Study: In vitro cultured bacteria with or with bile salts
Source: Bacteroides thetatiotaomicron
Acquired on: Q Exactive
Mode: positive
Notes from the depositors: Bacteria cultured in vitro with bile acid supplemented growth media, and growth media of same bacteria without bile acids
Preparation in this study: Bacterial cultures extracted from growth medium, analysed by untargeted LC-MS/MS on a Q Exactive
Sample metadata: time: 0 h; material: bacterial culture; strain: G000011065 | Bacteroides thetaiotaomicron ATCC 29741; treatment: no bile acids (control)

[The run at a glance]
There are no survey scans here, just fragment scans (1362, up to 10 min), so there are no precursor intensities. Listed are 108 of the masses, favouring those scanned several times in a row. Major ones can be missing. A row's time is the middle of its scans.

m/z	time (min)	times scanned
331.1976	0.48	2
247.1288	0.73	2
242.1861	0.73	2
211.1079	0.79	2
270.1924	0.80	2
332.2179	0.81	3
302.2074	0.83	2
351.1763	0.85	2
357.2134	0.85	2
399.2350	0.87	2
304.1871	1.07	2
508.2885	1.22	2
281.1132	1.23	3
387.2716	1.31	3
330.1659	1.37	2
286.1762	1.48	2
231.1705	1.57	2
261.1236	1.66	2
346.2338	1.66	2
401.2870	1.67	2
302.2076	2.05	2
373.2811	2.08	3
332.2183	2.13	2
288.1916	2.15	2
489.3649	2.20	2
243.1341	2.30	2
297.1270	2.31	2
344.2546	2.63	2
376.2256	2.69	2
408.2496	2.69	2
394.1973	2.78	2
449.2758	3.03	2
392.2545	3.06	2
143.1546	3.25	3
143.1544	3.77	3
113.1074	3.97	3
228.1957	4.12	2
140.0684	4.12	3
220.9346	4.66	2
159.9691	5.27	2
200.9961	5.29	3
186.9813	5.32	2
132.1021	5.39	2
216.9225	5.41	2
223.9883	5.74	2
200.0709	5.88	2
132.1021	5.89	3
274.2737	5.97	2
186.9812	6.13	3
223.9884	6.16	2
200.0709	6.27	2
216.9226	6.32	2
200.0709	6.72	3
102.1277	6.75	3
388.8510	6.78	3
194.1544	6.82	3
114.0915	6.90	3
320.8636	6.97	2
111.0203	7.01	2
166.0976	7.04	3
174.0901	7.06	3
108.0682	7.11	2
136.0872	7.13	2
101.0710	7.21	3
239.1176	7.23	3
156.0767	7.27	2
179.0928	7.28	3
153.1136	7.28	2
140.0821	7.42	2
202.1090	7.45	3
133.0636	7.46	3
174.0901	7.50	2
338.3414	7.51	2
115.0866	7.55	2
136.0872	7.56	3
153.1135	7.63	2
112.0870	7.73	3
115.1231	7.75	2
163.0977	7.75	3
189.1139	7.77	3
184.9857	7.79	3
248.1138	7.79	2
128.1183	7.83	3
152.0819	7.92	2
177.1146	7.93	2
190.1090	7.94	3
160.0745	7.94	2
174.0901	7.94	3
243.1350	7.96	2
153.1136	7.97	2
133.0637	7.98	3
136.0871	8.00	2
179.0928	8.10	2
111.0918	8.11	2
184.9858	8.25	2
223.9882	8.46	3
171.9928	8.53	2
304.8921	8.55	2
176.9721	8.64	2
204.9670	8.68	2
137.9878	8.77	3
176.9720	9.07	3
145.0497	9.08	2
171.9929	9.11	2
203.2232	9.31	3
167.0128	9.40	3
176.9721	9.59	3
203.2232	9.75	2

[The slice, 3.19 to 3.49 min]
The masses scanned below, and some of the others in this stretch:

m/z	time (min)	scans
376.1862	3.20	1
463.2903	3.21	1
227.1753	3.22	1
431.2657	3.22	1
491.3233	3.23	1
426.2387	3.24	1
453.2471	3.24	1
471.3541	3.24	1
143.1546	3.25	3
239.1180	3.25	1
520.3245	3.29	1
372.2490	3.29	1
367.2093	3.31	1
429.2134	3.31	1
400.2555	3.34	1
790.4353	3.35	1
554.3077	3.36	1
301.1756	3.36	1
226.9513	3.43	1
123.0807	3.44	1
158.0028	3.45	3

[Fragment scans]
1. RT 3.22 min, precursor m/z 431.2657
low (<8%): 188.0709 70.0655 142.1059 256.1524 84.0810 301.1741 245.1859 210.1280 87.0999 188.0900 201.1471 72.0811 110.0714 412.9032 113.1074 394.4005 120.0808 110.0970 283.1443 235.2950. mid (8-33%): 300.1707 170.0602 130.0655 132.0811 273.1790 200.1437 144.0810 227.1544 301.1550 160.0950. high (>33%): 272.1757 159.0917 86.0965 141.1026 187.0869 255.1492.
Tentatively CCC(C)C(NC(=O)C(N)Cc1c[nH]c2ccccc12)C(=O)NC(CC(C)C)C(=O)O or a related isomer (C23H34N4O4, [M+H]+).
Assigned peaks: 70.0655 C4H8N+; 72.0811 C4H10N+; 84.0810 C5H10N+; 86.0965 C5H12N+; 110.0714 C5H8N3+; 113.1074 C6H13N2+; 130.0655 C9H8N+; 132.0811 C9H10N+; 141.1026 C7H13N2O+; 144.0810 C10H10N+; 159.0917 C10H11N2+; 170.0602 C11H8NO+; 187.0869 C11H11N2O+; 188.0709 C11H10NO2+; 200.1437 C14H18N+; 210.1280 C15H16N+; 227.1544 C15H19N2+; 245.1859 C12H25N2O3+; 255.1492 C16H19N2O+; 272.1757 C16H22N3O+; 300.1707 C17H22N3O2+; 301.1550 C17H21N2O3+
Ranked candidates for C23H34N4O4 [M+H]+: CCC(C)C(NC(=O)C(N)Cc1c[nH]c2ccccc12)C(=O)NC(CC(C)C)C(=O)O (0.13); CCC(C)C(NC(=O)C(CC(C)C)NC(=O)C(N)Cc1c[nH]c2ccccc12)C(=O)O (0.11); CCC(C)C(NC(=O)C(NC(=O)C(N)Cc1c[nH]c2ccccc12)C(C)CC)C(=O)O (0.09); CC(C)CC(NC(=O)C(CC(C)C)NC(=O)C(N)Cc1c[nH]c2ccccc12)C(=O)O (0.09); other (0.58)

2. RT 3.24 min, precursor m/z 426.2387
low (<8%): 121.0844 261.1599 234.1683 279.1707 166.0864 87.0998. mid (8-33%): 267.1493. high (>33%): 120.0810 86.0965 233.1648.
C24H32N3O4+; most likely C24H31N3O4 as [M+H]+. No structure assigned. Class: Polypeptides.
Assigned peaks: 86.0965 C5H12N+; 120.0810 C8H10N+; 233.1648 C14H21N2O+; 261.1599 C15H21N2O2+; 267.1493 C17H19N2O+
Ranked candidates for C24H31N3O4 [M+H]+: Phe-Leu-Phe, CC(C)CC(NC(=O)C(N)Cc1ccccc1)C(=O)NC(Cc1ccccc1)C(=O)O (0.25); Leu-Phe-Phe, CC(C)CC(N)C(=O)NC(Cc1ccccc1)C(=O)NC(Cc1ccccc1)C(=O)O (0.14); Phe-Phe-Leu, CC(C)CC(NC(=O)C(Cc1ccccc1)NC(=O)C(N)Cc1ccccc1)C(=O)O (0.04); Phe-Ile-Phe, CCC(C)C(NC(=O)C(N)Cc1ccccc1)C(=O)NC(Cc1ccccc1)C(=O)O (0.03); other (0.54)

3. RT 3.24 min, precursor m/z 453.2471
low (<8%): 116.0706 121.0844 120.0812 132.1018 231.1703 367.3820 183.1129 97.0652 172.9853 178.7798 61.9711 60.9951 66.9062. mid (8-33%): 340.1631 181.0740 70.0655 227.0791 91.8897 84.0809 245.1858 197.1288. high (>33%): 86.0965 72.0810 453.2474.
Elutes with scan 1, and the two masses fit one molecule, C23H34N4O4, as [M+H]+ there and [M+Na]+ here. Without that clue: Tentatively CCC(C)C(N)C(=O)NC(Cc1c[nH]c2ccccc12)C(=O)NC(CC(C)C)C(=O)O or a related isomer (C23H34N4O4, [M+Na]+). This ion alone may not settle the call.
Assigned peaks: 70.0655 C4H8N+; 72.0810 C4H10N+; 84.0809 C5H10N+; 86.0965 C5H12N+; 97.0652 C6H9O+; 116.0706 C5H10NO2+; 120.0812 C8H10N+; 132.1018 C6H14NO2+; 181.0740 C10H10N2Na+; 183.1129 C9H15N2O2+; 197.1288 C10H17N2O2+; 227.0791 C11H12N2NaO2+; 231.1703 C11H23N2O3+; 245.1858 C12H25N2O3+; 340.1631 C17H23N3NaO3+; 453.2474 precursor

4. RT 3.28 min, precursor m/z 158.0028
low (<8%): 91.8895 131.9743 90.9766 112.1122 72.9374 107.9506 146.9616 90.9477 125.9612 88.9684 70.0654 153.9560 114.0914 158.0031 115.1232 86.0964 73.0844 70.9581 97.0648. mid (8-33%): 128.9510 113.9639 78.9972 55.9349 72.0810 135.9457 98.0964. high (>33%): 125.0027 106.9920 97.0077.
Formula: undetermined. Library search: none.

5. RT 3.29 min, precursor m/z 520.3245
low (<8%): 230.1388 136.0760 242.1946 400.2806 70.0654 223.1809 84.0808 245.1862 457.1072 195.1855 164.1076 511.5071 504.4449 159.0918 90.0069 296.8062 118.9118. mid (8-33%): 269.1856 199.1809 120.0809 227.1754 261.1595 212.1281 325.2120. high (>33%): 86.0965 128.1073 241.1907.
Small ions: 136.0760 C8H10NO+, 128.1073 C7H14NO+, 120.0809 C8H10N+, 86.0965 C5H12N+, 84.0808 C5H10N+, 70.0654 C4H8N+. Formula: undetermined. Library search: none.

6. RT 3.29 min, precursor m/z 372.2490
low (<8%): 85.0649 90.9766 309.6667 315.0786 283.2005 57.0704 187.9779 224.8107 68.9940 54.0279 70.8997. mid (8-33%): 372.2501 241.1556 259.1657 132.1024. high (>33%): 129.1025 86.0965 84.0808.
C18H34N3O5+; most likely C18H33N3O5 as [M+H]+. No structure assigned.
Assigned peaks: 57.0704 C4H9+; 84.0808 C5H10N+; 85.0649 C5H9O+; 86.0965 C5H12N+; 132.1024 C6H14NO2+; 241.1556 C12H21N2O3+; 259.1657 C12H23N2O4+; 372.2501 precursor

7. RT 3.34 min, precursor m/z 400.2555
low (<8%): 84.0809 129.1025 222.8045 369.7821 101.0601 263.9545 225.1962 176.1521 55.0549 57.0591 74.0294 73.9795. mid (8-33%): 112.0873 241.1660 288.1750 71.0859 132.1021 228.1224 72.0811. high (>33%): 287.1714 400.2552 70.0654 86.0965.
Tentative composition C18H34N5O5+.
Assigned peaks: 55.0549 C4H7+; 70.0654 C4H8N+; 71.0859 C5H11+; 72.0811 C4H10N+; 84.0809 C5H10N+; 86.0965 C5H12N+; 101.0601 C5H9O2+; 112.0873 C5H10N3+; 132.1021 C6H14NO2+; 225.1962 C13H25N2O+; 228.1224 C11H18NO4+; 241.1660 C11H21N4O2+; 287.1714 C12H23N4O4+; 400.2552 precursor

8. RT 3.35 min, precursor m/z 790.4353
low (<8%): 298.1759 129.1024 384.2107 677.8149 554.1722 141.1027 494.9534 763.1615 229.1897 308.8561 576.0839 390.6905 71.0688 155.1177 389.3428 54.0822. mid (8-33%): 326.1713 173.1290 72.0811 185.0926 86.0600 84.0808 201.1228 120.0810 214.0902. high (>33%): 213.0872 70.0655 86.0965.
C38H60N7O11+; most likely C38H59N7O11 as [M+H]+. No structure assigned.
Assigned peaks: 70.0655 C4H8N+; 72.0811 C4H10N+; 84.0808 C5H10N+; 86.0600 C4H8NO+; 86.0965 C5H12N+; 120.0810 C8H10N+; 141.1027 C7H13N2O+; 155.1177 C8H15N2O+; 173.1290 C8H17N2O2+; 185.0926 C8H13N2O3+; 201.1228 C9H17N2O3+; 213.0872 C9H13N2O4+; 298.1759 C14H24N3O4+; 326.1713 C15H24N3O5+; 389.3428 C26H45O2+

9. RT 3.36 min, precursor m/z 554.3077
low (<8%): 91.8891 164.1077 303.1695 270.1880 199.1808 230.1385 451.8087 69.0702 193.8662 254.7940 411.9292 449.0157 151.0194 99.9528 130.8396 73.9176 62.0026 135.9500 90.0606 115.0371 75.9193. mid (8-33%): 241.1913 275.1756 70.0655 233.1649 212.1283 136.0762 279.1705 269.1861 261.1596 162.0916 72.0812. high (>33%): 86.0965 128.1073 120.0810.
Small ions: 164.1077 C10H14NO+, 136.0762 C8H10NO+, 128.1073 C7H14NO+, 120.0810 C8H10N+, 86.0965 C5H12N+, 72.0812 C4H10N+, 70.0655 C4H8N+, 69.0702 C5H9+. Candidate ion formulas, none certain: C27H44N3O9+ 0.20. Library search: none.

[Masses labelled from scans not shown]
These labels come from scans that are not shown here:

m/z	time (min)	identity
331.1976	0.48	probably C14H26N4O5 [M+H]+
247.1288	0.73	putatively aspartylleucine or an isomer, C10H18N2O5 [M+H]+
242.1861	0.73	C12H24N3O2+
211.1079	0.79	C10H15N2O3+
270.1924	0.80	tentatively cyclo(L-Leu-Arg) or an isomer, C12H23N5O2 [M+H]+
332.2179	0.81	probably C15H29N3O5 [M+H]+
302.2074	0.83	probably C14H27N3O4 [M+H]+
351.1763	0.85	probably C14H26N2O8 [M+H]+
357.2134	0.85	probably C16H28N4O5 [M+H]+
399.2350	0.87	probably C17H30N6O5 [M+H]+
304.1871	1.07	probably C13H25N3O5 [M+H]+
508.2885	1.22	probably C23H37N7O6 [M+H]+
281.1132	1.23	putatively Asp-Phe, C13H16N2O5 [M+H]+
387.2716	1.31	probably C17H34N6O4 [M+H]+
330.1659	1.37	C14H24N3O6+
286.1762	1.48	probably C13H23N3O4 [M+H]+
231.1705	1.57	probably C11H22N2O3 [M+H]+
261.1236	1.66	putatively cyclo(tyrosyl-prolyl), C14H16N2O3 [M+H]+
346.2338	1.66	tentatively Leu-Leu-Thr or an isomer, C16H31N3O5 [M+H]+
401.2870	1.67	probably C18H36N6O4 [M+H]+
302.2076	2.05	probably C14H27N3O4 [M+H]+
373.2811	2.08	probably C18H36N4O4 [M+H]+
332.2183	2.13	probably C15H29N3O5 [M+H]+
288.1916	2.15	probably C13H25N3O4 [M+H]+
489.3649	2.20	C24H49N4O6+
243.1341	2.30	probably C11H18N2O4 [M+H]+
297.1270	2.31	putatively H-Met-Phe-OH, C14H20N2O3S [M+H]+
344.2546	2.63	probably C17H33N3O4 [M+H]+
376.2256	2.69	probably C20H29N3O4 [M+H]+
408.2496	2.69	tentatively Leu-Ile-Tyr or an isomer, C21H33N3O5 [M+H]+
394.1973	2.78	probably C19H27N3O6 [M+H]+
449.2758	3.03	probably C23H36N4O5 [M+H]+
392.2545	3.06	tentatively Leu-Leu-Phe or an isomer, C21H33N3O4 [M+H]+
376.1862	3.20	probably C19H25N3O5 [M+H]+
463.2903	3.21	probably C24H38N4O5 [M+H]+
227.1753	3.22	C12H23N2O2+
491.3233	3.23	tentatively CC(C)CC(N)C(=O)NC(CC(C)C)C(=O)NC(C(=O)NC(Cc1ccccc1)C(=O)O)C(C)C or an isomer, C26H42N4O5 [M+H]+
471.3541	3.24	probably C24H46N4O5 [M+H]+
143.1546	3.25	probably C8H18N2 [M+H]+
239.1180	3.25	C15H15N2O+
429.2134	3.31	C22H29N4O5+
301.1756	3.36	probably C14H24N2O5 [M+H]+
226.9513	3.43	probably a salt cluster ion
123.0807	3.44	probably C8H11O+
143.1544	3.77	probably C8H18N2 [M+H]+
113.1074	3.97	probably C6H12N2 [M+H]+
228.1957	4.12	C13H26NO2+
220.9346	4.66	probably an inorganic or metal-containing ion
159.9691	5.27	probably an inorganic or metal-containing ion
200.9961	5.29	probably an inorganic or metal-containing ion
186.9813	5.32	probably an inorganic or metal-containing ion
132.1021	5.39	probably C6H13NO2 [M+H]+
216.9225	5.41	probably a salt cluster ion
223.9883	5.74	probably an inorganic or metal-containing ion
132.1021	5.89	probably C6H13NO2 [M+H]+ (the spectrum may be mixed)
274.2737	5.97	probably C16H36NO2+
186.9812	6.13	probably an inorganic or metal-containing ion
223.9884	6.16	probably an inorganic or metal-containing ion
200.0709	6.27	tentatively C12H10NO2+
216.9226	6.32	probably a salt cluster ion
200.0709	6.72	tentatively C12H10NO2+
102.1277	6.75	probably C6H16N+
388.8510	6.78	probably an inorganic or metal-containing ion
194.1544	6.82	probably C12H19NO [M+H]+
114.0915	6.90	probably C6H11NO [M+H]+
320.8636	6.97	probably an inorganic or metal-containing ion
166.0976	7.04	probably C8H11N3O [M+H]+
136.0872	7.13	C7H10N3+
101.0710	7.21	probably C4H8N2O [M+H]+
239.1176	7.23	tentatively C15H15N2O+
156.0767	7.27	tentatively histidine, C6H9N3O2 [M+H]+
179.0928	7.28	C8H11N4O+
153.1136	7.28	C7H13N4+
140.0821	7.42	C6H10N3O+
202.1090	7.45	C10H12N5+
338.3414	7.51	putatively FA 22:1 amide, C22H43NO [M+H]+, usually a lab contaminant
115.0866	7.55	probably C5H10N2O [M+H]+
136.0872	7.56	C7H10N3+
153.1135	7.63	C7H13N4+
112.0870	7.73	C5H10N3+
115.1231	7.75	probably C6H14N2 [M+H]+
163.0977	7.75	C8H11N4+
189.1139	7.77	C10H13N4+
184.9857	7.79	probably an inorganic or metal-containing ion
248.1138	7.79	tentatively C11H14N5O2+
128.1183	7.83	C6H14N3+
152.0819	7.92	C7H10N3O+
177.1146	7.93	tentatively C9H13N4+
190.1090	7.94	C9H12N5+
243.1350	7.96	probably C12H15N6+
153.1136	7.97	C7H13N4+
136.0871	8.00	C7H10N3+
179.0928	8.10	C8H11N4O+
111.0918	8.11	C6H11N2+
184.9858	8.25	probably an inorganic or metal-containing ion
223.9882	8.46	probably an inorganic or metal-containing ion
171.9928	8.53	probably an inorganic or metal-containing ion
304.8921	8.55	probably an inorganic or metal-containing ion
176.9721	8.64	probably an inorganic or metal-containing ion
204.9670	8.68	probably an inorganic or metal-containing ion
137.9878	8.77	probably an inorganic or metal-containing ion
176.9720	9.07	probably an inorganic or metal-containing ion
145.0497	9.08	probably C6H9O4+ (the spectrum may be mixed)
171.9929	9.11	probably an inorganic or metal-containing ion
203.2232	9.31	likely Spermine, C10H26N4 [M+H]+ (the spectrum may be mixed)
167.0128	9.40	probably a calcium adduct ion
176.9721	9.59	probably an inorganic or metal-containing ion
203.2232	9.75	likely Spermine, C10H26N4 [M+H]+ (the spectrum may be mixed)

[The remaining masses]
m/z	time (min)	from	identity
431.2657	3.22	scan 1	tentatively CCC(C)C(NC(=O)C(N)Cc1c[nH]c2ccccc12)C(=O)NC(CC(C)C)C(=O)O or an isomer, C23H34N4O4 [M+H]+
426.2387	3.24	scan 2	probably C24H31N3O4 [M+H]+
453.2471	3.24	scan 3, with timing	tentatively CCC(C)C(N)C(=O)NC(Cc1c[nH]c2ccccc12)C(=O)NC(CC(C)C)C(=O)O or an isomer, C23H34N4O4 [M+Na]+, though it may just be [M+Na]+ of the molecule that gives 431.2657 (C23H34N4O4)
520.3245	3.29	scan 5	not assigned
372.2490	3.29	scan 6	probably C18H33N3O5 [M+H]+
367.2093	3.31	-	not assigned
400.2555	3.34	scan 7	tentatively C18H34N5O5+
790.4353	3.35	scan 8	probably C38H59N7O11 [M+H]+
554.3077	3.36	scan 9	not assigned
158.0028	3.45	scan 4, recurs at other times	not assigned (perhaps background, or a peak's tail)
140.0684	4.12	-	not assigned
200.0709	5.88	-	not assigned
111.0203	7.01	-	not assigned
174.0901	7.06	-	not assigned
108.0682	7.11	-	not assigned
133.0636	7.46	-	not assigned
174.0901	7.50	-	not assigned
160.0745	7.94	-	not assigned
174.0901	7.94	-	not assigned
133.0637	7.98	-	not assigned